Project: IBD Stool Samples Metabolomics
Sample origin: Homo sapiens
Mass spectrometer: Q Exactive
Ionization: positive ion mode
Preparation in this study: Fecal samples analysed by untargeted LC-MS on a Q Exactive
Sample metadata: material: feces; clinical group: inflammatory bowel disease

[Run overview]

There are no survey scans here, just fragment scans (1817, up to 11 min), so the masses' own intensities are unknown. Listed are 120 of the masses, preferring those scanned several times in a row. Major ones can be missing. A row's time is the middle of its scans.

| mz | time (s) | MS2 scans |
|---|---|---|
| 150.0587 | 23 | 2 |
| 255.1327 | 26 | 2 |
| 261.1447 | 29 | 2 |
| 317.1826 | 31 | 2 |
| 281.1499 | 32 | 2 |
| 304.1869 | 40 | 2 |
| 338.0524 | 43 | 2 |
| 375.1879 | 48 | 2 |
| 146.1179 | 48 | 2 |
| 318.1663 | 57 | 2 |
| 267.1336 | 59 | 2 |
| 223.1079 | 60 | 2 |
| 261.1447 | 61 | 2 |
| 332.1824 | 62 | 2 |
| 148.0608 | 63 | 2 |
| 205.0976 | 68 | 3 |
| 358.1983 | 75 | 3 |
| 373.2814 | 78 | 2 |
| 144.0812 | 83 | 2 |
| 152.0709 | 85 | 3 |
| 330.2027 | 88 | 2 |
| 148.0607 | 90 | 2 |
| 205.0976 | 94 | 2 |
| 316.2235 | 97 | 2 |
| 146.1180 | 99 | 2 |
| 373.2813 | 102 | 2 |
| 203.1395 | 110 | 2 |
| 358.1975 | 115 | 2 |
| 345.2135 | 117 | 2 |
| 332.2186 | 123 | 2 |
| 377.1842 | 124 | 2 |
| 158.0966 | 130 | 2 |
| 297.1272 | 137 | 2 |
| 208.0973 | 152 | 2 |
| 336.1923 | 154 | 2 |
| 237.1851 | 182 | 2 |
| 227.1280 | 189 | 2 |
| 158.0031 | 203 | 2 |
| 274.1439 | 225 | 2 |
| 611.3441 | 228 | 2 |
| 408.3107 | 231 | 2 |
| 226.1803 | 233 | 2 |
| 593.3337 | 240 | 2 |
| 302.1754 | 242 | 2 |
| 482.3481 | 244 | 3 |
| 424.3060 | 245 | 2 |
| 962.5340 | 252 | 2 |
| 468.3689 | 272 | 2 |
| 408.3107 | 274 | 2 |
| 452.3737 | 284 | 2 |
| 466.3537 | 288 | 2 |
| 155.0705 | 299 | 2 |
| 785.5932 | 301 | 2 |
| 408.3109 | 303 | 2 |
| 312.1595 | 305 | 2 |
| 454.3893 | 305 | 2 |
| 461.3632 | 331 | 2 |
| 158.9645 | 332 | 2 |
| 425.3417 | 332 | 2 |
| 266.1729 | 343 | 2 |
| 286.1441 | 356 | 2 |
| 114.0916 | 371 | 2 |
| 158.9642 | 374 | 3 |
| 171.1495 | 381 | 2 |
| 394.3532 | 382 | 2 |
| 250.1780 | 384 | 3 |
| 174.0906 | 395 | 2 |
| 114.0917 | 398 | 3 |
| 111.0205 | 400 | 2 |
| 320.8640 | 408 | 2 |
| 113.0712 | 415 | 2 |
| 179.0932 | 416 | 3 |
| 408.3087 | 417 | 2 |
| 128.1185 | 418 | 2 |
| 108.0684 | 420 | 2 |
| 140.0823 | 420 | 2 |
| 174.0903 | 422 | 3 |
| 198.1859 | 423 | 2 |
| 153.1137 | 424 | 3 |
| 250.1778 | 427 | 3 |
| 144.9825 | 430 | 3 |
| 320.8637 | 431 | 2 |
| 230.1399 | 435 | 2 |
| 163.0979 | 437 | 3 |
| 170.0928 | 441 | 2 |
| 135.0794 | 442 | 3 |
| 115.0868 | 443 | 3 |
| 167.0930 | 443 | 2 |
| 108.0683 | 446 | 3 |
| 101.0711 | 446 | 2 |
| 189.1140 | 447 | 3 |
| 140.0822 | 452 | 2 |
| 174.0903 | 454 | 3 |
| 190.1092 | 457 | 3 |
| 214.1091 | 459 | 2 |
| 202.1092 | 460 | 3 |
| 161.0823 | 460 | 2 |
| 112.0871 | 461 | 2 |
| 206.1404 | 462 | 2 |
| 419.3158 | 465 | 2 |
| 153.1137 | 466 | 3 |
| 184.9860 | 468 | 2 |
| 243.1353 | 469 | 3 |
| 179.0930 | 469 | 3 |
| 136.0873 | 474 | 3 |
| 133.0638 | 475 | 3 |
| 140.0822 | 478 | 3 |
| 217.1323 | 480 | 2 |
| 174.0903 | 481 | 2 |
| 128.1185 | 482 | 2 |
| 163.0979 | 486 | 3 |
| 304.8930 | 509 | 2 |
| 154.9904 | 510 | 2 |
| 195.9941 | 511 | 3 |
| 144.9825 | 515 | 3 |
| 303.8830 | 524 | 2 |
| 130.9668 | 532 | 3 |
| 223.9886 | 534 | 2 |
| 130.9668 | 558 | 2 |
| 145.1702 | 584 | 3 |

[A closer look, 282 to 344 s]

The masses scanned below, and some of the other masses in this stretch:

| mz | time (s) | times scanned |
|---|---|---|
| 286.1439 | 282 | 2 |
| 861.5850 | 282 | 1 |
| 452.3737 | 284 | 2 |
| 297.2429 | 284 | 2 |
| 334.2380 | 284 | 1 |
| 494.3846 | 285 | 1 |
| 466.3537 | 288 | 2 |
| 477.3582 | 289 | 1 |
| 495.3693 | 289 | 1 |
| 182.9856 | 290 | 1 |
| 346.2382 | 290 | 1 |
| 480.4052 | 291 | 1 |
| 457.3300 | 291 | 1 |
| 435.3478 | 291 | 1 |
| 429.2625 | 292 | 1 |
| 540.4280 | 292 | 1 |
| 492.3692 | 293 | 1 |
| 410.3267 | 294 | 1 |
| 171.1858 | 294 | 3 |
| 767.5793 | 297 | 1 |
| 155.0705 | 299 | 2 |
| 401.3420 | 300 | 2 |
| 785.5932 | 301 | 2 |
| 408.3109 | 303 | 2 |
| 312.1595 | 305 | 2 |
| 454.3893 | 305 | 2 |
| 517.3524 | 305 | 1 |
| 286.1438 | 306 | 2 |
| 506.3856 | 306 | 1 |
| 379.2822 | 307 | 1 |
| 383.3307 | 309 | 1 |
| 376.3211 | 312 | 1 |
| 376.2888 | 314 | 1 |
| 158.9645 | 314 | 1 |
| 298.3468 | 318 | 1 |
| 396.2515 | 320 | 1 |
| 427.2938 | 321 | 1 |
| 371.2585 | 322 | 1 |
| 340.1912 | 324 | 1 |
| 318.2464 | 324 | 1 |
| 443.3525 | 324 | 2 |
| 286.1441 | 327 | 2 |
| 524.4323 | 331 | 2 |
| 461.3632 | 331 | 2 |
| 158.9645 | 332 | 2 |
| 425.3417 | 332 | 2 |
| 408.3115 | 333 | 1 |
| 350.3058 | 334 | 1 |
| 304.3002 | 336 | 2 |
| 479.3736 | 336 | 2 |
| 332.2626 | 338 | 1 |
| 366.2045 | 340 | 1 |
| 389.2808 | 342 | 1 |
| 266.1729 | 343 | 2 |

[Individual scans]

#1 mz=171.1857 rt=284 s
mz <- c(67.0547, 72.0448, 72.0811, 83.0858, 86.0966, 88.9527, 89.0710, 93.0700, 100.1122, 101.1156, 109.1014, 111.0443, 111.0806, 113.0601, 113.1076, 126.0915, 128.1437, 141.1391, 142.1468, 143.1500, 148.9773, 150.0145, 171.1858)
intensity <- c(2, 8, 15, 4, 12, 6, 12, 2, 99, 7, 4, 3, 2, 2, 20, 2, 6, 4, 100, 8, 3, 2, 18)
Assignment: Likely formula C10H22N2 ([M+H]+, ion C10H23N2+).
Annotated peaks:
- 72.0811: C4H10N+ loss of C6H13N
- 83.0858: C6H11+ loss of C4H12N2
- 86.0966: C5H12N+ loss of C5H11N
- 100.1122: C6H14N+ loss of C4H9N
- 113.1076: C6H13N2+ loss of C4H10
- 128.1437: C8H18N+ loss of C2H5N
- 171.1858: C10H23N2+ (precursor)
Structure candidates for C10H22N2 [M+H]+, most likely first:
- N,N,N',N'-tetraethylethene-1,2-diamine, CCN(C=CN(CC)CC)CC (0.17)
- other (0.83)

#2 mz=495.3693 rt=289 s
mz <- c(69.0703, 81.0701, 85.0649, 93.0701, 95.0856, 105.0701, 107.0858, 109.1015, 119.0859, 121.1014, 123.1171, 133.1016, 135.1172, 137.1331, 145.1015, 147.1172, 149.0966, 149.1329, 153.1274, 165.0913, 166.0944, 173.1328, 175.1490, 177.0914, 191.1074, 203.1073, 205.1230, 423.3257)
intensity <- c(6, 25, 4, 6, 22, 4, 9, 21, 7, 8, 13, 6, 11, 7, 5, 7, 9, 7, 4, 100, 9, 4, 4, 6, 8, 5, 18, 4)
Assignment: Likely formula C29H50O6 ([M+H]+, ion C29H51O6+). Class: Prenol lipids.
Annotated peaks:
- 69.0703: C5H9+
- 81.0701: C6H9+
- 93.0701: C7H9+
- 95.0856: C7H11+
- 105.0701: C8H9+
- 107.0858: C8H11+
- 109.1015: C8H13+
- 119.0859: C9H11+
- 121.1014: C9H13+
- 123.1171: C9H15+
- 133.1016: C10H13+
- 135.1172: C10H15+
- 137.1331: C10H17+
- 145.1015: C11H13+
- 147.1172: C11H15+
- 149.0966: C10H13O+
- 149.1329: C11H17+
- 153.1274: C10H17O+
- 165.0913: C10H13O2+
- 175.1490: C13H19+
- 177.0914: C11H13O2+
- 191.1074: C12H15O2+
- 203.1073: C13H15O2+
- 205.1230: C13H17O2+
- 423.3257: C29H43O2+

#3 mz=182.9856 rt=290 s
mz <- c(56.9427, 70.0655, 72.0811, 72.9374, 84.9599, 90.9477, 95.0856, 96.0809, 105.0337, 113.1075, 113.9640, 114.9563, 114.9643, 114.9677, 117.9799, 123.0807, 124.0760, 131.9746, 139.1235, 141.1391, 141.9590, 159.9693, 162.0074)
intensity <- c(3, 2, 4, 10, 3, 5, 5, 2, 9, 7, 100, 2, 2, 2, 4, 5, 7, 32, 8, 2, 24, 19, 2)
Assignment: Likely inorganic or metal-containing ion.

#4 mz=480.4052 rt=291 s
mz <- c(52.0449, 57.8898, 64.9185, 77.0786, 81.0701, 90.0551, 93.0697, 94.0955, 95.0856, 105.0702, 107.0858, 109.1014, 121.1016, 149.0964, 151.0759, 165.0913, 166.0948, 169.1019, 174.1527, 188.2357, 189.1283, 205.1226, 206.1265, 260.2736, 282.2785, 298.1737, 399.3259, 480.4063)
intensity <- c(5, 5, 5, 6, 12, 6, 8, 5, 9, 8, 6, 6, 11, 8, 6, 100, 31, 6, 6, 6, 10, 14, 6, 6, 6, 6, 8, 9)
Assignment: Ion formula probably C29H54NO4+.
Annotated peaks:
- 81.0701: C6H9+
- 90.0551: C3H8NO2+
- 93.0697: C7H9+
- 95.0856: C7H11+
- 105.0702: C8H9+
- 107.0858: C8H11+
- 109.1014: C8H13+
- 121.1016: C9H13+
- 149.0964: C10H13O+
- 151.0759: C9H11O2+
- 165.0913: C10H13O2+
- 169.1019: C13H13+
- 189.1283: C13H17O+
- 205.1226: C13H17O2+
- 399.3259: C27H43O2+
- 480.4063: C29H54NO4+ (precursor)

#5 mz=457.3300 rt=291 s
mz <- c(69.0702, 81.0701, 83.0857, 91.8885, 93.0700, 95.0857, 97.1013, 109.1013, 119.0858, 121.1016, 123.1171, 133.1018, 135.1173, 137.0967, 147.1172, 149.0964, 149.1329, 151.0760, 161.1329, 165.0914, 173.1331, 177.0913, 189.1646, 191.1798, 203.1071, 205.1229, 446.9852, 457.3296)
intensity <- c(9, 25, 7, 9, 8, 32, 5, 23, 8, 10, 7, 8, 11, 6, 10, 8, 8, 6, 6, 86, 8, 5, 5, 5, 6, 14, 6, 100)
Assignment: Likely formula C29H44O4 ([M+H]+, ion C29H45O4+). Class: Prenol lipids.
Annotated peaks:
- 69.0702: C5H9+
- 81.0701: C6H9+
- 83.0857: C6H11+
- 93.0700: C7H9+
- 95.0857: C7H11+
- 97.1013: C7H13+
- 109.1013: C8H13+
- 119.0858: C9H11+
- 121.1016: C9H13+
- 123.1171: C9H15+
- 133.1018: C10H13+
- 135.1173: C10H15+
- 137.0967: C9H13O+
- 147.1172: C11H15+
- 149.0964: C10H13O+
- 149.1329: C11H17+
- 151.0760: C9H11O2+
- 161.1329: C12H17+
- 165.0914: C10H13O2+
- 173.1331: C13H17+
- 177.0913: C11H13O2+
- 189.1646: C14H21+
- 191.1798: C14H23+
- 203.1071: C13H15O2+
- 205.1229: C13H17O2+
- 457.3296: C29H45O4+ (precursor)
Structure candidates for C29H44O4 [M+H]+, most likely first:
- CC(=CCCC(C)=CCCC1(C)CCc2c(C)c(O)c(C)c(C)c2O1)CCC=C(CO)CO (0.15)
- CC(=CCCC1(C)CCc2c(C)c(O)c(C)c(C)c2O1)CCC=C(C)CCCC(C)C(=O)O (in silico) (0.05)
- other (0.80)

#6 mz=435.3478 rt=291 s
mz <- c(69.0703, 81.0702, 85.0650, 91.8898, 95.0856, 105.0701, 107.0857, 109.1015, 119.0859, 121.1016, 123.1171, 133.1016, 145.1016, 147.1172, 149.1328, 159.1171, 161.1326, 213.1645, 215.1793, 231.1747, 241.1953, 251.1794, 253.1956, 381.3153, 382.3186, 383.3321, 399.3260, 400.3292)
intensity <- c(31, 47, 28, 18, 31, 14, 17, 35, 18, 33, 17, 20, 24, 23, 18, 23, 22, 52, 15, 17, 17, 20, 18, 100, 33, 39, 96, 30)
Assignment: The ion is C27H47O4+. Class: Steroids and steroid derivatives.
Annotated peaks:
- 69.0703: C5H9+
- 81.0702: C6H9+
- 85.0650: C5H9O+
- 95.0856: C7H11+
- 105.0701: C8H9+
- 107.0857: C8H11+
- 109.1015: C8H13+
- 119.0859: C9H11+
- 121.1016: C9H13+
- 123.1171: C9H15+
- 133.1016: C10H13+
- 145.1016: C11H13+
- 147.1172: C11H15+
- 149.1328: C11H17+
- 159.1171: C12H15+
- 161.1326: C12H17+
- 213.1645: C16H21+
- 215.1793: C16H23+
- 231.1747: C16H23O+
- 381.3153: C27H41O+ loss of 3 H2O
- 399.3260: C27H43O2+ loss of 2 H2O

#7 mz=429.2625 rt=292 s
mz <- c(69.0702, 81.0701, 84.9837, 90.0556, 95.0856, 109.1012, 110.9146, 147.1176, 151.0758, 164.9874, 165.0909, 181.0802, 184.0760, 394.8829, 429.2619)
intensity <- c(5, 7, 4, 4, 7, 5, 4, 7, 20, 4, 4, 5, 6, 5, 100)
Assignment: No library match. No formula scored well. By mass alone: 151.0758 C9H11O2+, 147.1176 C11H15+, 109.1012 C8H13+, 95.0856 C7H11+, 90.0556 C3H8NO2+, 81.0701 C6H9+, 69.0702 C5H9+.

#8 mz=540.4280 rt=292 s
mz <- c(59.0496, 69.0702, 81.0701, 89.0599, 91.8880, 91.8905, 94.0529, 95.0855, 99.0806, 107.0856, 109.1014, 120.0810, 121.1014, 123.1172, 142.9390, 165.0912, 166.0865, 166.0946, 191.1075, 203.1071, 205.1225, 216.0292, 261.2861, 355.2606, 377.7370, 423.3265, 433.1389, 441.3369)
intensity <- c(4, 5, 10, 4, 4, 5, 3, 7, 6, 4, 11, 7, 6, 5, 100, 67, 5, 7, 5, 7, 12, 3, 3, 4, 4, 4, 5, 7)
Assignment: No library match. No formula scored well. By mass alone: 121.1014 C9H13+, 120.0810 C8H10N+, 109.1014 C8H13+, 99.0806 C6H11O+, 95.0855 C7H11+, 81.0701 C6H9+, 69.0702 C5H9+.

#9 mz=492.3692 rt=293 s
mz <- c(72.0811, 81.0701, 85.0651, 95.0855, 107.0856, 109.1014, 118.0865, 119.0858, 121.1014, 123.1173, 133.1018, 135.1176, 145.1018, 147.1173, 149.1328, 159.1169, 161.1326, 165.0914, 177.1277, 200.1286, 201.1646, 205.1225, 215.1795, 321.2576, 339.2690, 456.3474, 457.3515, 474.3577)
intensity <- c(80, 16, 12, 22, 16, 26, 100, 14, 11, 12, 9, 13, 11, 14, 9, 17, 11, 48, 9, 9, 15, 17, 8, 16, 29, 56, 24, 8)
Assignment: [M+H]+ of C29H49NO5; a weak lead is Val-UDCA, CC(C)C(NC(=O)CCC(C)C1CCC2C3C(O)CC4CC(O)CCC4(C)C3CCC12C)C(=O)O or something close to it.
Annotated peaks:
- 72.0811: C4H10N+
- 81.0701: C6H9+
- 85.0651: C5H9O+
- 95.0855: C7H11+
- 107.0856: C8H11+
- 109.1014: C8H13+
- 118.0865: C5H12NO2+
- 119.0858: C9H11+
- 121.1014: C9H13+
- 123.1173: C9H15+
- 133.1018: C10H13+
- 135.1176: C10H15+
- 145.1018: C11H13+
- 147.1173: C11H15+
- 149.1328: C11H17+
- 159.1169: C12H15+
- 161.1326: C12H17+
- 165.0914: C10H13O2+
- 177.1277: C12H17O+
- 200.1286: C10H18NO3+
- 201.1646: C15H21+
- 205.1225: C13H17O2+
- 215.1795: C16H23+
- 456.3474: C29H46NO3+ loss of 2 H2O
- 474.3577: C29H48NO4+ loss of H2O

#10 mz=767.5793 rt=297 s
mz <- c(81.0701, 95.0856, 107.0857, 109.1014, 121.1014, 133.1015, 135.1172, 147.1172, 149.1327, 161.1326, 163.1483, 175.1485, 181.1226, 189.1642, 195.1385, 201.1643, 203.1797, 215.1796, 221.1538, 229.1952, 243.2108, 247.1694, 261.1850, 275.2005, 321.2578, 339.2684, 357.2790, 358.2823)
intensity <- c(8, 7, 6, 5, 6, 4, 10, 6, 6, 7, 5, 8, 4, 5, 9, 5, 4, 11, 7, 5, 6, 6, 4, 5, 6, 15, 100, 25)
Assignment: [M+H]+ of C48H78O7; a weak lead is CC(CCC(=O)OC1CCC2(C)C(CCC3C2CC(O)C2(C)C(C(C)CCC(=O)O)CCC32)C1)C1CCC2C3CCC4CC(O)CCC4(C)C3CC(O)C12C or something close to it. Class: Steroids and steroid derivatives.
Annotated peaks:
- 81.0701: C6H9+
- 95.0856: C7H11+
- 107.0857: C8H11+
- 109.1014: C8H13+
- 121.1014: C9H13+
- 135.1172: C10H15+
- 147.1172: C11H15+
- 149.1327: C11H17+
- 161.1326: C12H17+
- 163.1483: C12H19+
- 175.1485: C13H19+
- 189.1642: C14H21+
- 195.1385: C12H19O2+
- 201.1643: C15H21+
- 215.1796: C16H23+
- 221.1538: C14H21O2+
- 229.1952: C17H25+
- 243.2108: C18H27+
- 247.1694: C16H23O2+
- 261.1850: C17H25O2+
- 275.2005: C18H27O2+
- 321.2578: C24H33+
- 339.2684: C24H35O+
- 357.2790: C24H37O2+

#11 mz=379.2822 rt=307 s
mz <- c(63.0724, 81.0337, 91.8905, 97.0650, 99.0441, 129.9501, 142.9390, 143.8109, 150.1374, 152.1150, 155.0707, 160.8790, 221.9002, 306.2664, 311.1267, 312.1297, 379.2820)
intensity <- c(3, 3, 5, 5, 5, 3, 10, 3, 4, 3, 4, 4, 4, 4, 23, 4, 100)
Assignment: Ion formula probably C21H40NaO4+. Another ion of the same compound would help confirm this.

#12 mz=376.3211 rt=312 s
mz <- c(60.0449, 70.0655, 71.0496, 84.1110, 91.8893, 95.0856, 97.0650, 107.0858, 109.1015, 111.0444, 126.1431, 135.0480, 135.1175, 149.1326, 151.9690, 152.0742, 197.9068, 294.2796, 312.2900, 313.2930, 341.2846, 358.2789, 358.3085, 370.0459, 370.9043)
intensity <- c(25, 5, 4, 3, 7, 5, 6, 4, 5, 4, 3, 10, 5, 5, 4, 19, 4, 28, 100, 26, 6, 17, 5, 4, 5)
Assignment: The ion is C24H42NO2+.
Annotated peaks:
- 60.0449: C2H6NO+
- 70.0655: C4H8N+
- 71.0496: C4H7O+
- 95.0856: C7H11+
- 97.0650: C6H9O+
- 109.1015: C8H13+
- 111.0444: C6H7O2+
- 135.1175: C10H15+
- 149.1326: C11H17+
- 294.2796: C19H36NO+ loss of C5H6O
- 312.2900: C19H38NO2+ loss of C5H4
- 341.2846: C24H37O+ loss of H2O + NH3
Structure candidates for C24H41NO2 [M+H]+, most likely first:
- CC(CCC(N)=O)C1CCC2C3CCC4CC(O)CCC4(C)C3CCC12C (0.14)
- other (0.86)

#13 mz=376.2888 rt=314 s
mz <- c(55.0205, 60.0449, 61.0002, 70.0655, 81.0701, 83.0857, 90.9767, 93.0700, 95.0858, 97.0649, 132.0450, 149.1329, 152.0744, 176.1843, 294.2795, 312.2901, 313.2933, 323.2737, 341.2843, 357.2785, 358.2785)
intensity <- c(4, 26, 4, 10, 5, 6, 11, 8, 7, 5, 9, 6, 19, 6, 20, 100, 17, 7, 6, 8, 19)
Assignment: Likely formula C20H41NO3S ([M+H]+, ion C20H42NO3S+).
Annotated peaks:
- 60.0449: C2H6NO+
- 70.0655: C4H8N+
- 81.0701: C6H9+
- 83.0857: C6H11+
- 93.0700: C7H9+
- 95.0858: C7H11+
- 97.0649: C6H9O+
- 149.1329: C11H17+
- 152.0744: C5H14NO2S+
- 294.2795: C19H36NO+
- 312.2901: C19H38NO2+ loss of CH4OS
- 358.2785: C20H40NO2S+ loss of H2O

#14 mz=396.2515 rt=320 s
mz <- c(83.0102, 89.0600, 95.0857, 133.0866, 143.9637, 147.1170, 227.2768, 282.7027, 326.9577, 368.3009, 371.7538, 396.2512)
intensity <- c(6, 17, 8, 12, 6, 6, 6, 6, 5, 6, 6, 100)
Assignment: Likely formula C23H35NO3 ([M+Na]+, ion C23H35NNaO3+). Class: Phenols. Another ion of the same compound would help confirm this.
Annotated peaks:
- 83.0102: C2H4NaO2+
- 95.0857: C7H11+
- 147.1170: C11H15+
- 396.2512: C23H35NNaO3+ (precursor)

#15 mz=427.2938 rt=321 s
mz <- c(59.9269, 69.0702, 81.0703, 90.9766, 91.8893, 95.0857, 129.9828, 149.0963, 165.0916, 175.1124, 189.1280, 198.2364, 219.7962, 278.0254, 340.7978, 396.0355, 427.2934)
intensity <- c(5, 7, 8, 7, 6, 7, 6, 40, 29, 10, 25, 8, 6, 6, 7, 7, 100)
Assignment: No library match. No formula scored well. By mass alone: 165.0916 C10H13O2+, 149.0963 C10H13O+, 95.0857 C7H11+, 81.0703 C6H9+, 69.0702 C5H9+.

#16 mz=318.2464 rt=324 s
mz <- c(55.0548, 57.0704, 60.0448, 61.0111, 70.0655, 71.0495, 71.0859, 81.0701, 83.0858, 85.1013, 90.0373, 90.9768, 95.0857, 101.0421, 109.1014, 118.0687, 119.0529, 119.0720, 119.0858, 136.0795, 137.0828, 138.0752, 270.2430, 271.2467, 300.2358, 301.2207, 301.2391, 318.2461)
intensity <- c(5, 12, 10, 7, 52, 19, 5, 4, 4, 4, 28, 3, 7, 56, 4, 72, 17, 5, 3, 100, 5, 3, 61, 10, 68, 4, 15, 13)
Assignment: Likely formula C17H35NO2S ([M+H]+, ion C17H36NO2S+).
Annotated peaks:
- 55.0548: C4H7+
- 57.0704: C4H9+
- 60.0448: C2H6NO+
- 61.0111: C2H5S+
- 70.0655: C4H8N+
- 71.0495: C4H7O+
- 71.0859: C5H11+
- 81.0701: C6H9+
- 83.0858: C6H11+
- 85.1013: C6H13+
- 90.0373: C3H8NS+
- 95.0857: C7H11+
- 101.0421: C5H9S+
- 109.1014: C8H13+
- 118.0687: C5H12NS+
- 119.0529: C5H11OS+ loss of C12H25NO
- 136.0795: C5H14NOS+ loss of C12H22O
- 270.2430: C16H32NO2+ loss of CH4S
- 300.2358: C17H34NOS+ loss of H2O
- 301.2207: C17H33O2S+ loss of NH3
- 318.2461: C17H36NO2S+ (precursor)
Structure candidates for C17H35NO2S [M+H]+, most likely first:
- N-(1-hydroxy-4-methylsulfanylbutan-2-yl)dodecanamide, CCCCCCCCCCCC(=O)NC(CO)CCSC (0.23)
- other (0.77)

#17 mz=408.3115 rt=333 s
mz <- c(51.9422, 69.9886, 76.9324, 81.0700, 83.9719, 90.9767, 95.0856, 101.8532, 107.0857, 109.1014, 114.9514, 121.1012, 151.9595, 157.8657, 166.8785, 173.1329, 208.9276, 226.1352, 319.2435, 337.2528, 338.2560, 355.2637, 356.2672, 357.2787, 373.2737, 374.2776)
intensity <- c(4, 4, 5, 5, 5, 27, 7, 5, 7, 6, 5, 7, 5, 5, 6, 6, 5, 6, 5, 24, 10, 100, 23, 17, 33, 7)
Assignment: [M+NH4]+ of C24H38O4; a weak lead is 7alpha-hydroxy-3-oxo-5beta-cholan-24-oate, CC(CCC(=O)O)C1CCC2C3C(O)CC4CC(=O)CCC4(C)C3CCC12C or something close to it. Class: Steroids and steroid derivatives.
Annotated peaks:
- 81.0700: C6H9+
- 95.0856: C7H11+
- 107.0857: C8H11+
- 109.1014: C8H13+
- 121.1012: C9H13+
- 173.1329: C13H17+
- 319.2435: C24H31+
- 337.2528: C24H33O+
- 355.2637: C24H35O2+ loss of 2 H2O + NH3
- 373.2737: C24H37O3+ loss of H2O + NH3
Structure candidates for C24H38O4 [M+NH4]+, most likely first:
- 7alpha-hydroxy-3-oxo-5beta-cholan-24-oate, CC(CCC(=O)O)C1CCC2C3C(O)CC4CC(=O)CCC4(C)C3CCC12C (0.39)
- 12alpha-hydroxy-3-oxo-5beta-cholan-24-oate, CC(CCC(=O)O)C1CCC2C3CCC4CC(=O)CCC4(C)C3CC(O)C12C (0.24)
- 3beta-Hydroxy-11-oxo-5beta-cholan-24-oic Acid, CC(CCC(=O)O)C1CCC2C3CCC4CC(O)CCC4(C)C3C(=O)CC12C (0.06)
- CC(CCC(=O)O)C1CCC2C3CC(=O)C4CC(O)CCC4(C)C3CCC12C (0.05)
- other (0.26)

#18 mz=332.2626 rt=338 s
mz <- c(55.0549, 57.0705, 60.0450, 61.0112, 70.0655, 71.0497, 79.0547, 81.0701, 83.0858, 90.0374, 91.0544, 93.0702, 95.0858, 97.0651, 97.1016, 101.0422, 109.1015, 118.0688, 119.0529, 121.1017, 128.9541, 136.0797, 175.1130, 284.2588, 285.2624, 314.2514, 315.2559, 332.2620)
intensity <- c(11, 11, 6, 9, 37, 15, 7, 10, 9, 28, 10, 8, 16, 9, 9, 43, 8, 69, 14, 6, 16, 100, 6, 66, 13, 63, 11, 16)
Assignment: Likely formula C18H37NO2S ([M+H]+, ion C18H38NO2S+).
Annotated peaks:
- 55.0549: C4H7+
- 57.0705: C4H9+
- 60.0450: C2H6NO+
- 61.0112: C2H5S+
- 70.0655: C4H8N+
- 71.0497: C4H7O+
- 79.0547: C6H7+
- 81.0701: C6H9+
- 83.0858: C6H11+
- 90.0374: C3H8NS+
- 91.0544: C7H7+
- 93.0702: C7H9+
- 95.0858: C7H11+
- 97.0651: C6H9O+
- 97.1016: C7H13+
- 101.0422: C5H9S+
- 109.1015: C8H13+
- 118.0688: C5H12NS+
- 119.0529: C5H11OS+
- 121.1017: C9H13+
- 136.0797: C5H14NOS+ loss of C13H24O
- 284.2588: C17H34NO2+ loss of CH4S
- 314.2514: C18H36NOS+ loss of H2O
- 332.2620: C18H38NO2S+ (precursor)

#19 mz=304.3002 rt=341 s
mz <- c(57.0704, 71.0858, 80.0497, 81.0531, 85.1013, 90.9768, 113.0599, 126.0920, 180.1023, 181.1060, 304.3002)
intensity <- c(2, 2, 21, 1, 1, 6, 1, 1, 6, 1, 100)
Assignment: [M]+ of C21H38N: Cetylpyridinium, CCCCCCCCCCCCCCCC[n+]1ccccc1, or an isomer much like it. Class: Pyridines and derivatives.
Annotated peaks:
- 57.0704: C4H9+
- 71.0858: C5H11+
- 80.0497: C5H6N+
- 85.1013: C6H13+
- 304.3002: C21H38N+ (precursor)

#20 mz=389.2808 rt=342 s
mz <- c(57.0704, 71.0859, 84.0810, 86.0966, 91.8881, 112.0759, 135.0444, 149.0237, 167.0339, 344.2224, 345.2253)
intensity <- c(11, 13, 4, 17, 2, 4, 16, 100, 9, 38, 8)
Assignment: Likely formula C23H33NO3 ([M+NH4]+, ion C23H37N2O3+). Class: Benzodioxoles. A better scan would help confirm this.
Annotated peaks:
- 57.0704: C4H9+
- 71.0859: C5H11+
- 84.0810: C5H10N+
- 86.0966: C5H12N+
- 112.0759: C6H10NO+
- 135.0444: C8H7O2+
- 149.0237: C8H5O3+
- 344.2224: C21H30NO3+ loss of C2H7N
Structure candidates for C23H33NO3 [M+NH4]+, most likely first:
- 11-(1,3-benzodioxol-5-yl)-1-piperidin-1-ylundec-10-en-1-one, O=C(CCCCCCCCC=Cc1ccc2c(c1)OCO2)N1CCCCC1 (in silico) (0.17)
- other (0.83)

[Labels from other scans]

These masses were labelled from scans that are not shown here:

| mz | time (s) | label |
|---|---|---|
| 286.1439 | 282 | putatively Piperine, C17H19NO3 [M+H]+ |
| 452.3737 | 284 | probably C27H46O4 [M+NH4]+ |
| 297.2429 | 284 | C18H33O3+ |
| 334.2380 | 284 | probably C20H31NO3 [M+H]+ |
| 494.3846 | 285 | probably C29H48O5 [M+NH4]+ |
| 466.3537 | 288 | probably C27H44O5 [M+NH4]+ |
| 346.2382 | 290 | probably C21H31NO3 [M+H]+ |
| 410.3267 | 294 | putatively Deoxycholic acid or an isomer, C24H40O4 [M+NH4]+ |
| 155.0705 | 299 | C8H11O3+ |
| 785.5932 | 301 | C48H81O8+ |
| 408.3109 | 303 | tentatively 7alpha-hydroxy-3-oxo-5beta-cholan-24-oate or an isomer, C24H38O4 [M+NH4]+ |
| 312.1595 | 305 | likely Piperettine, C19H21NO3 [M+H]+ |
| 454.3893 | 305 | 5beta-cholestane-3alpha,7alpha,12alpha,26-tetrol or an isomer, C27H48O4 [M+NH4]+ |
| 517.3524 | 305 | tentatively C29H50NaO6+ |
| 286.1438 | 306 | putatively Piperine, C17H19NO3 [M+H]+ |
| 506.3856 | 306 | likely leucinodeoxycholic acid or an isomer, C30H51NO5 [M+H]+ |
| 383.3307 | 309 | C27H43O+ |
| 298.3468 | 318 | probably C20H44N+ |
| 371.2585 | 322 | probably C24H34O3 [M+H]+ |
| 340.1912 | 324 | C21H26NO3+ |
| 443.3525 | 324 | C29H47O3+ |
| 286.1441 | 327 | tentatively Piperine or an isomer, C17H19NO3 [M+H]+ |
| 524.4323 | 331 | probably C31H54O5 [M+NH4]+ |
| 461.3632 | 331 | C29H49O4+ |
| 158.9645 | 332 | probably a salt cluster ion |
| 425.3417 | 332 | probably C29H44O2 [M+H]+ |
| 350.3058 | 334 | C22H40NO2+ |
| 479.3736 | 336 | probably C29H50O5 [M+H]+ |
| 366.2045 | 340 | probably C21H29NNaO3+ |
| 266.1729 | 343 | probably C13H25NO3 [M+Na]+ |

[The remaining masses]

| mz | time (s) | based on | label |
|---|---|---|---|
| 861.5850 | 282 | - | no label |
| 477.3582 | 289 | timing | probably [M+H]+ of the molecule that gives 494.3846 (C29H48O5) |
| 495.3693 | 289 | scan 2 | probably C29H50O6 [M+H]+ |
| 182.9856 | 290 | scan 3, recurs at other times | probably an inorganic or metal-containing ion (perhaps background, or a peak's tail) |
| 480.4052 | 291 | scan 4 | tentatively C29H54NO4+ |
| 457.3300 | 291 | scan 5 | probably C29H44O4 [M+H]+ |
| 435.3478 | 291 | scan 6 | C27H47O4+ |
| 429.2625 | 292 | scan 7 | no label |
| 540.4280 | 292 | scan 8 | no label |
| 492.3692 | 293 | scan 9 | tentatively Val-UDCA or an isomer, C29H49NO5 [M+H]+ |
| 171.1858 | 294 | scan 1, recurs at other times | probably C10H22N2 [M+H]+ (perhaps background, or a peak's tail) |
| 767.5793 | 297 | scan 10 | tentatively CC(CCC(=O)OC1CCC2(C)C(CCC3C2CC(O)C2(C)C(C(C)CCC(=O)O)CCC32)C1)C1CCC2C3CCC4CC(O)CCC4(C)C3CC(O)C12C or an isomer, C48H78O7 [M+H]+ |
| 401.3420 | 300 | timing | probably [M+H-2H2O]+ of the molecule that gives 454.3893 (C27H48O4) |
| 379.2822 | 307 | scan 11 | tentatively C21H40NaO4+ |
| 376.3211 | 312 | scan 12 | C24H42NO2+ |
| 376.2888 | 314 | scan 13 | probably C20H41NO3S [M+H]+ |
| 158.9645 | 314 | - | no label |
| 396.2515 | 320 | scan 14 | probably C23H35NO3 [M+Na]+ |
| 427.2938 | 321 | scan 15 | no label |
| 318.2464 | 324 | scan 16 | probably C17H35NO2S [M+H]+ |
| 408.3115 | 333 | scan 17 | tentatively 7alpha-hydroxy-3-oxo-5beta-cholan-24-oate or an isomer, C24H38O4 [M+NH4]+ |
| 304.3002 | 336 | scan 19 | Cetylpyridinium or an isomer, C21H38N [M]+, usually a lab contaminant |
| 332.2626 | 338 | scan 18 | probably C18H37NO2S [M+H]+ |
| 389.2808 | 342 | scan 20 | probably C23H33NO3 [M+NH4]+ |

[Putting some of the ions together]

- At 285 s, 2 masses probably come from one molecule, C29H48O5: 494.3846 [M+NH4]+ and 477.3582 [M+H]+.
- At 305 s, 2 masses probably come from one molecule, 5beta-cholestane-3alpha,7alpha,12alpha,26-tetrol or an isomer (C27H48O4): 454.3893 [M+NH4]+ and 401.3420 [M+H-2H2O]+.